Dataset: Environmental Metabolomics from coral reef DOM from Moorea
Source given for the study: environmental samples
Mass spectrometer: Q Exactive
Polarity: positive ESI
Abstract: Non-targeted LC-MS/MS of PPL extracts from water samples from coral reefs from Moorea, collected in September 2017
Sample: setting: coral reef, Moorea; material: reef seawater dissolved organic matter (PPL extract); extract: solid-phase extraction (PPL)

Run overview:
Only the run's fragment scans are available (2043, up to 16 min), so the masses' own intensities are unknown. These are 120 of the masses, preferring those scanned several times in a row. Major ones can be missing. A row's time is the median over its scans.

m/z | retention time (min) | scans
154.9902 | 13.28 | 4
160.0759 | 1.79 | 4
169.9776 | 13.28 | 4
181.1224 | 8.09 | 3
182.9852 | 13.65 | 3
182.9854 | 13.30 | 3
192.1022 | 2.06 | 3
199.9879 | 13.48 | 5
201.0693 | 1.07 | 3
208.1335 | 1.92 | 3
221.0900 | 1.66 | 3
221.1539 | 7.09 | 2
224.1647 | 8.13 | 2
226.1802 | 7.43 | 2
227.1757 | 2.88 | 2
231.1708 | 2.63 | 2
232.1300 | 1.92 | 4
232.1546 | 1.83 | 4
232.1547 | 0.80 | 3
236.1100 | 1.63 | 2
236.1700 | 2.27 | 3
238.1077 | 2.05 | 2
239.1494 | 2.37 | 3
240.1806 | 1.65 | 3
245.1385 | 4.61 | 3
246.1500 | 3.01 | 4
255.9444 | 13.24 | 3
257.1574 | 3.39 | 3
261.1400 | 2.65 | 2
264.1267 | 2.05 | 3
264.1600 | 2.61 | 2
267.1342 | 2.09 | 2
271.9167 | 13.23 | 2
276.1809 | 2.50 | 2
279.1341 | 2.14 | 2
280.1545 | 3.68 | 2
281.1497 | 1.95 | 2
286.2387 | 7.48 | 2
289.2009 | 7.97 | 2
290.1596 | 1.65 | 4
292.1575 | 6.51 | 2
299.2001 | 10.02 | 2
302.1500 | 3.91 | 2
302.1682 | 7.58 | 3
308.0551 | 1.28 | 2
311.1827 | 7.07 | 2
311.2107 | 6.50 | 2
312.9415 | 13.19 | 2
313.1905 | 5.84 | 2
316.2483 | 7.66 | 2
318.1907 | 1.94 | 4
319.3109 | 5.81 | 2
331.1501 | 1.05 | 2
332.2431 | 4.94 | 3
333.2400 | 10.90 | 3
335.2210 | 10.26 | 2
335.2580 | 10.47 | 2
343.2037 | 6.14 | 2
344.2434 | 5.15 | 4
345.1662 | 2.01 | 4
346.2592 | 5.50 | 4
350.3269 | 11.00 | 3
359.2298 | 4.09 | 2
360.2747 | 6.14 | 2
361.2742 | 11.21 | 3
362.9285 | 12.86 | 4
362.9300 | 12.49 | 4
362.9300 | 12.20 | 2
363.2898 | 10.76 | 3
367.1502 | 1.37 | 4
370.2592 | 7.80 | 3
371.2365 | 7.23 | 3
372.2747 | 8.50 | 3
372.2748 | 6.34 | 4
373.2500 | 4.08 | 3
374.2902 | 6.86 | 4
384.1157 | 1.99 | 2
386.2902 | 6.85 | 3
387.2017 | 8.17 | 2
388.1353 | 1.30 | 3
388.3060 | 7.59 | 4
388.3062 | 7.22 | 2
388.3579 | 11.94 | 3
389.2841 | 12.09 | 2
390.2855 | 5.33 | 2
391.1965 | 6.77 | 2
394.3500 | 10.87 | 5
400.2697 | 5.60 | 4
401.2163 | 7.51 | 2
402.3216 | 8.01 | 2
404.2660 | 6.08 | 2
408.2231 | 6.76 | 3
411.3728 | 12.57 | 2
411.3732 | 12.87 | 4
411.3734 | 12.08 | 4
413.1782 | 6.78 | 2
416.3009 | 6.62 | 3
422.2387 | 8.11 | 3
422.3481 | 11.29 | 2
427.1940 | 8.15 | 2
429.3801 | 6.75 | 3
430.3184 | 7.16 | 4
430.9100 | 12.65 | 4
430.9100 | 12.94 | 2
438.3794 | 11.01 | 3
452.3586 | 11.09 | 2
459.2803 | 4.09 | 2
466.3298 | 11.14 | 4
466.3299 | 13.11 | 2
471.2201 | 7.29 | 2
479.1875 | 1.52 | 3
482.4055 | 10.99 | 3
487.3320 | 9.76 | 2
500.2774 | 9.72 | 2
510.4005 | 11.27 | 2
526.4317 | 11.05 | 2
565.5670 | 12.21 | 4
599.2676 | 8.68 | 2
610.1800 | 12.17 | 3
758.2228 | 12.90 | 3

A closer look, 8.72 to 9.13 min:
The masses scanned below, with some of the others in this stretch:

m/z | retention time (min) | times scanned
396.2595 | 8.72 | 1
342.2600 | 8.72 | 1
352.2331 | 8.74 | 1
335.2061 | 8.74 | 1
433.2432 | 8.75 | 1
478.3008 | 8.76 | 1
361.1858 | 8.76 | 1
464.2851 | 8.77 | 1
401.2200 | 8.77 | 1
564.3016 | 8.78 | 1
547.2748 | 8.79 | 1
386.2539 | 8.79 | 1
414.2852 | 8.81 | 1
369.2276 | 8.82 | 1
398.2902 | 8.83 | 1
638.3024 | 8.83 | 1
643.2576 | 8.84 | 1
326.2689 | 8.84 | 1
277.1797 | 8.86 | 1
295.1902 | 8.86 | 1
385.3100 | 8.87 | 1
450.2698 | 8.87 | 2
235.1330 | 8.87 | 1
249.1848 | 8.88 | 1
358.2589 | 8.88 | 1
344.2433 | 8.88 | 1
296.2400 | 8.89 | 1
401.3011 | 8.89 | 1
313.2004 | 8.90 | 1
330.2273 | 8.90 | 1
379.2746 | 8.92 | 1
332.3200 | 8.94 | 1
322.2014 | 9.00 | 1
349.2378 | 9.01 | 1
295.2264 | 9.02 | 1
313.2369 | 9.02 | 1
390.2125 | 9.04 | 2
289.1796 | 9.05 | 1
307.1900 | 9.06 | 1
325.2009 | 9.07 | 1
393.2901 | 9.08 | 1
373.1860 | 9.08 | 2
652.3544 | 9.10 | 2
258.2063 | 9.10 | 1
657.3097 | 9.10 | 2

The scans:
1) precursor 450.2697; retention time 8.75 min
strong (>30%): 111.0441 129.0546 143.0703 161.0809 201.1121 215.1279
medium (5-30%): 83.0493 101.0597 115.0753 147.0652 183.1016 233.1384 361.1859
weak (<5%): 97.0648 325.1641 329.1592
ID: C21H40NO9+; most likely C21H36O9 as [M+NH4]+. No structure assigned.

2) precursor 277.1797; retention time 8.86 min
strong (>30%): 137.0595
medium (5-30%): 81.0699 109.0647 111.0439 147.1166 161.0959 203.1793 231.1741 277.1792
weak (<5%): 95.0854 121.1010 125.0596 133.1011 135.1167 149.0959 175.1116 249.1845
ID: Composition C17H25O3+; not identified further.

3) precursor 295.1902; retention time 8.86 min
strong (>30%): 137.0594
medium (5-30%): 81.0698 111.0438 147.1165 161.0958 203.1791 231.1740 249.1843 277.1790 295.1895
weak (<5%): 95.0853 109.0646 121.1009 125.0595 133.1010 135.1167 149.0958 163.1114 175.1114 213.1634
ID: Composition C17H27O4+; not identified further.

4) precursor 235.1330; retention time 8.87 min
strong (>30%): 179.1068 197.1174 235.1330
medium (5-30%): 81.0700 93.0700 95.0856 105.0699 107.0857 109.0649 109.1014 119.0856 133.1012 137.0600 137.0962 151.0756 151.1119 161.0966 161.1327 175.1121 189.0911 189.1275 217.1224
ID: Composition C14H19O3+; not identified further.

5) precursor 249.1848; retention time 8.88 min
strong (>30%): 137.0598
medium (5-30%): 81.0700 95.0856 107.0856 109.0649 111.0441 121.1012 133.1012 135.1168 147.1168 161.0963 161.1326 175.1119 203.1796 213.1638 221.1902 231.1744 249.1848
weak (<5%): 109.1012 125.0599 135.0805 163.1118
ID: Composition C16H25O2+; not identified further.

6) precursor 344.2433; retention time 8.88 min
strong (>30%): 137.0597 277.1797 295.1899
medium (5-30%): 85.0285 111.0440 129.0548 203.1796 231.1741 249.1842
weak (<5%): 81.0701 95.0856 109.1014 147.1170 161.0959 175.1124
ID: C18H34NO5+; most likely C18H30O5 as [M+NH4]+. No structure assigned.
Candidates for C18H30O5 [M+NH4]+, with the chance of each: 11-(2-methoxy-3,4-dimethyl-5-oxofuran-2-yl)undecanoic acid, COC1(CCCCCCCCCCC(=O)O)OC(=O)C(C)=C1C 0.21 | COC(=O)CCCCCCCCCCC1(O)OC(=O)C(C)=C1C 0.05 | methyl 13-oxo-13-(2-oxooxolan-3-yl)tridecanoate, COC(=O)CCCCCCCCCCCC(=O)C1CCOC1=O 0.04 | something else 0.70

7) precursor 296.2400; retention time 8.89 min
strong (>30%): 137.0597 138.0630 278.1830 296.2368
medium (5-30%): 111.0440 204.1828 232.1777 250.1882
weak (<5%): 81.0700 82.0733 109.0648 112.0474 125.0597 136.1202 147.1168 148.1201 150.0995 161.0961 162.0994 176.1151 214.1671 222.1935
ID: Low-mass fragments fit 81.0700 C6H9+. No confident formula. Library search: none.

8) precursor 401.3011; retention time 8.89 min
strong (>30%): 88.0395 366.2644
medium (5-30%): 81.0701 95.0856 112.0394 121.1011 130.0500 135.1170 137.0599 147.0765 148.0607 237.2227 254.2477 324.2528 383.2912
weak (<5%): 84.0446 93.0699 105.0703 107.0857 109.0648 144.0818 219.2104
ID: C21H41N2O5+; most likely C21H40N2O5 as [M+H]+. No structure assigned. Class: Carboxylic acids and derivatives.

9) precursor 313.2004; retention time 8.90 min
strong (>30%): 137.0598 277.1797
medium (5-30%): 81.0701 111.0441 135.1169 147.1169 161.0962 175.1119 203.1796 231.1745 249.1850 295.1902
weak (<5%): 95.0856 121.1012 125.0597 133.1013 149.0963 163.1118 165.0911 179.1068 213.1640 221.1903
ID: Composition C17H29O5+; not identified further.

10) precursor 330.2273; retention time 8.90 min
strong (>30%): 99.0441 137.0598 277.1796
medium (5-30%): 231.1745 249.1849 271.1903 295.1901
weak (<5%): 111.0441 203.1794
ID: C17H32NO5+; most likely C17H28O5 as [M+NH4]+. No structure assigned.
Candidates for C17H28O5 [M+NH4]+, with the chance of each: 11-(2-hydroxy-3,4-dimethyl-5-oxofuran-2-yl)undecanoic acid, CC1=C(C)C(O)(CCCCCCCCCCC(=O)O)OC1=O 0.41 | O=C(O)CCCCCCCCCCCCC1=CC(=O)OC1O (in silico) 0.03 | something else 0.56

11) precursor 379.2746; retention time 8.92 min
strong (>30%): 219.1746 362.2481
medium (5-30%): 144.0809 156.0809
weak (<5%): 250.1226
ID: C25H35N2O+; most likely C25H34N2O as [M+H]+. No structure assigned.

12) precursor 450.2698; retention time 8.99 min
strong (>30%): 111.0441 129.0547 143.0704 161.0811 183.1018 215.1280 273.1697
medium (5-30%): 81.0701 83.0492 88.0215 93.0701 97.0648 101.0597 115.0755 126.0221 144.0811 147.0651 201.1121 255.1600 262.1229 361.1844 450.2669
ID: C21H40NO9+; most likely C21H36O9 as [M+NH4]+. No structure assigned.

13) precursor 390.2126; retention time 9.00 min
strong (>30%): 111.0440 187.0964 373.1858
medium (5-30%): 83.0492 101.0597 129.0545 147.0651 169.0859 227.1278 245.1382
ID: Composition C18H32NO8+; not identified further.

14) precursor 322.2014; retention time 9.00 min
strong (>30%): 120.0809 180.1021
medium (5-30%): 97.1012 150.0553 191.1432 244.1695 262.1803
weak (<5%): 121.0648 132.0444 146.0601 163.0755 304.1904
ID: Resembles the [M+H]+ spectrum of 3-hydroxypentanoyl phenylalanine (CCC(O)CC(=O)NC(Cc1ccccc1)C(=O)O, m/z 266.1387); the precursor differs by +C4H8. Formula C18H27NO4, [M+H]+. The formula is firmer than the structure.

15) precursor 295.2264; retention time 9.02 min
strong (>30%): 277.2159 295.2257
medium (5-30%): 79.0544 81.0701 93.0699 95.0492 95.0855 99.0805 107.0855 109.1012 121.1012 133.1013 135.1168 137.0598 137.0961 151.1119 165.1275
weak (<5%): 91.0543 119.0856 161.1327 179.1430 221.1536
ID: Composition C18H31O3+; not identified further.

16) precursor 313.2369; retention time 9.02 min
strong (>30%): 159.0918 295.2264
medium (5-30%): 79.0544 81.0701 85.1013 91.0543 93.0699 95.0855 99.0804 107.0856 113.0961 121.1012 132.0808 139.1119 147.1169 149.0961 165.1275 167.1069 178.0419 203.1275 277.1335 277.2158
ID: Mass differences fit H2O to 295.2264, 2 H2O to 277.2158. Ion formula probably C18H33O4+.

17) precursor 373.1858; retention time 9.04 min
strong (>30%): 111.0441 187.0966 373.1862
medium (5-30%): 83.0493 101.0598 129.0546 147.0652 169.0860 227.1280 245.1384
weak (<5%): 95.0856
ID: Composition C18H29O8+; not identified further.

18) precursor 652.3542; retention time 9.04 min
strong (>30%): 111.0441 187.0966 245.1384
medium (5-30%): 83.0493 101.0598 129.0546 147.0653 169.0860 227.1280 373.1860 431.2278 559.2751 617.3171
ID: C30H54NO14+; most likely C30H50O14 as [M+NH4]+. No structure assigned.

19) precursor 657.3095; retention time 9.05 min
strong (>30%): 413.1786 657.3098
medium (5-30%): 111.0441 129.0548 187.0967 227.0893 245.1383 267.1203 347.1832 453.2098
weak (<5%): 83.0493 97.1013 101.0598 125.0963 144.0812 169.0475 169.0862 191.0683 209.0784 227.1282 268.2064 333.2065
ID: Comes out with scan 18, and the two masses fit one molecule, C30H50O14, as [M+NH4]+ there and [M+Na]+ here. That would make the ion C30H50NaO14+.

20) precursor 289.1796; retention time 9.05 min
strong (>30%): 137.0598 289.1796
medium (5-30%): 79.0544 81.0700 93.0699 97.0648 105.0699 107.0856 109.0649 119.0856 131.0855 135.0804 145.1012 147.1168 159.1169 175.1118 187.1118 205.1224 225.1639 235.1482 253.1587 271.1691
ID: Composition C18H25O3+; not identified further.

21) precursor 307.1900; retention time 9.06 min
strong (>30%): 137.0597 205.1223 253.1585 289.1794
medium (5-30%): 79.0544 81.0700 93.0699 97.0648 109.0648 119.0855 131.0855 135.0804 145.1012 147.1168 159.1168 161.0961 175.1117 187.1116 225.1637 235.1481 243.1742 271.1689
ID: Composition C18H27O4+; not identified further.

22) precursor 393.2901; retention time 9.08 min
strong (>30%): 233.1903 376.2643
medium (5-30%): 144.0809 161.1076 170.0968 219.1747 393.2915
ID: C26H37N2O+; most likely C26H36N2O as [M+H]+. No structure assigned.

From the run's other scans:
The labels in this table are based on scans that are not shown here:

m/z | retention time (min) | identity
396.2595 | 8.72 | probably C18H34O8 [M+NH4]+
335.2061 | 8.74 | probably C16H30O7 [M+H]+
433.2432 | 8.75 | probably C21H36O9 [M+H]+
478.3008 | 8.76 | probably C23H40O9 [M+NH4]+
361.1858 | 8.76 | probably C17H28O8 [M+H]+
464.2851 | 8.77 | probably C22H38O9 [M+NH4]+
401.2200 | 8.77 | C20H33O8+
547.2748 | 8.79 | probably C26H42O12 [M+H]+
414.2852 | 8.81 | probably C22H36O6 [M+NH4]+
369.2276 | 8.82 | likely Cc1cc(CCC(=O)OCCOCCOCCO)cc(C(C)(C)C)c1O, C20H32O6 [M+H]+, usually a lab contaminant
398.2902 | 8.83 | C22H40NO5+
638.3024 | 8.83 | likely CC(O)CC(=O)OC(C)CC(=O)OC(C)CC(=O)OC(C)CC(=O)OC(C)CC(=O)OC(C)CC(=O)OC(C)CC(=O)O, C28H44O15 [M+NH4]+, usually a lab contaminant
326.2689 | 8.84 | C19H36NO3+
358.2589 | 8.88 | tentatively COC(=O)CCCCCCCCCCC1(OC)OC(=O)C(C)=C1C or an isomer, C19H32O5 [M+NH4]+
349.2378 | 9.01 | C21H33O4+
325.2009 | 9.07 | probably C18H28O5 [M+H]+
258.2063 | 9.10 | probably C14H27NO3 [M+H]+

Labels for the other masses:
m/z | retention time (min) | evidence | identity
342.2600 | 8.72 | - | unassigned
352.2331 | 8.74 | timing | probably [M+NH4]+ of the molecule that gives 335.2061 (C16H30O7)
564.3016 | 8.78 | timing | probably [M+NH4]+ of the molecule that gives 547.2748 (C26H42O12)
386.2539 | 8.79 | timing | probably [M+NH4]+ of the molecule that gives 369.2276 (likely Cc1cc(CCC(=O)OCCOCCOCCO)cc(C(C)(C)C)c1O), usually a lab contaminant
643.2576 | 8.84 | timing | probably [M+Na]+ of the molecule that gives 638.3024 (C28H44O15), usually a lab contaminant
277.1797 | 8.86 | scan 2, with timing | probably [M+H-2H2O]+ of the molecule that gives 330.2273 (C17H28O5)
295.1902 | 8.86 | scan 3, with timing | probably [M+H-H2O]+ of the molecule that gives 330.2273 (C17H28O5)
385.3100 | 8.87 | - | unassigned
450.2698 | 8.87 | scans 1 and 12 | probably C21H36O9 [M+NH4]+
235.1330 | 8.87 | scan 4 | C14H19O3+
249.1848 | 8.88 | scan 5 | C16H25O2+
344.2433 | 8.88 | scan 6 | probably C18H30O5 [M+NH4]+
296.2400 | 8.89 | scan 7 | unassigned
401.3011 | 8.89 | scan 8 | probably C21H40N2O5 [M+H]+
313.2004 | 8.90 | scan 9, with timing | probably [M+H]+ of the molecule that gives 330.2273 (C17H28O5)
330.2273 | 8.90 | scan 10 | probably C17H28O5 [M+NH4]+
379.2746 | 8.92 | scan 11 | probably C25H34N2O [M+H]+
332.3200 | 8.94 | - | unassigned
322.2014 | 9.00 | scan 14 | probably C18H27NO4 [M+H]+
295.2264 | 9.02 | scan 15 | C18H31O3+
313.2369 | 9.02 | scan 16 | tentatively C18H33O4+
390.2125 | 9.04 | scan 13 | C18H32NO8+
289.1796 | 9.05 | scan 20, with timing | probably [M+H-2H2O]+ of the molecule that gives 325.2009 (C18H28O5)
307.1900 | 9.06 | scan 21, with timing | probably [M+H-H2O]+ of the molecule that gives 325.2009 (C18H28O5)
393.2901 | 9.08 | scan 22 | probably C26H36N2O [M+H]+
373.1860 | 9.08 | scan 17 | C18H29O8+
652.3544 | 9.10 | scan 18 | probably C30H50O14 [M+NH4]+
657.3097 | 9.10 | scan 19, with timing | probably [M+Na]+ of the molecule that gives 652.3544 (C30H50O14)

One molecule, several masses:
- At 8.74 min, 2 masses probably come from one molecule, C16H30O7: 335.2061 [M+H]+ and 352.2331 [M+NH4]+.
- At 8.79 min, 2 masses probably come from one molecule, C26H42O12: 547.2748 [M+H]+ and 564.3016 [M+NH4]+.
- At 8.82 min, 2 masses probably come from one molecule, likely Cc1cc(CCC(=O)OCCOCCOCCO)cc(C(C)(C)C)c1O (C20H32O6), usually a lab contaminant: 369.2276 [M+H]+ and 386.2539 [M+NH4]+.
- At 8.83 min, 2 masses probably come from one molecule, likely CC(O)CC(=O)OC(C)CC(=O)OC(C)CC(=O)OC(C)CC(=O)OC(C)CC(=O)OC(C)CC(=O)OC(C)CC(=O)O (C28H44O15), usually a lab contaminant: 638.3024 [M+NH4]+ and 643.2576 [M+Na]+.
- At 8.90 min, 4 masses probably come from one molecule, C17H28O5: 330.2273 [M+NH4]+, 313.2004 [M+H]+, 295.1902 [M+H-H2O]+ and 277.1797 [M+H-2H2O]+.
- At 9.07 min, 3 masses probably come from one molecule, C18H28O5: 325.2009 [M+H]+, 307.1900 [M+H-H2O]+ and 289.1796 [M+H-2H2O]+.
- At 9.10 min, 2 masses probably come from one molecule, C30H50O14: 652.3544 [M+NH4]+ and 657.3097 [M+Na]+.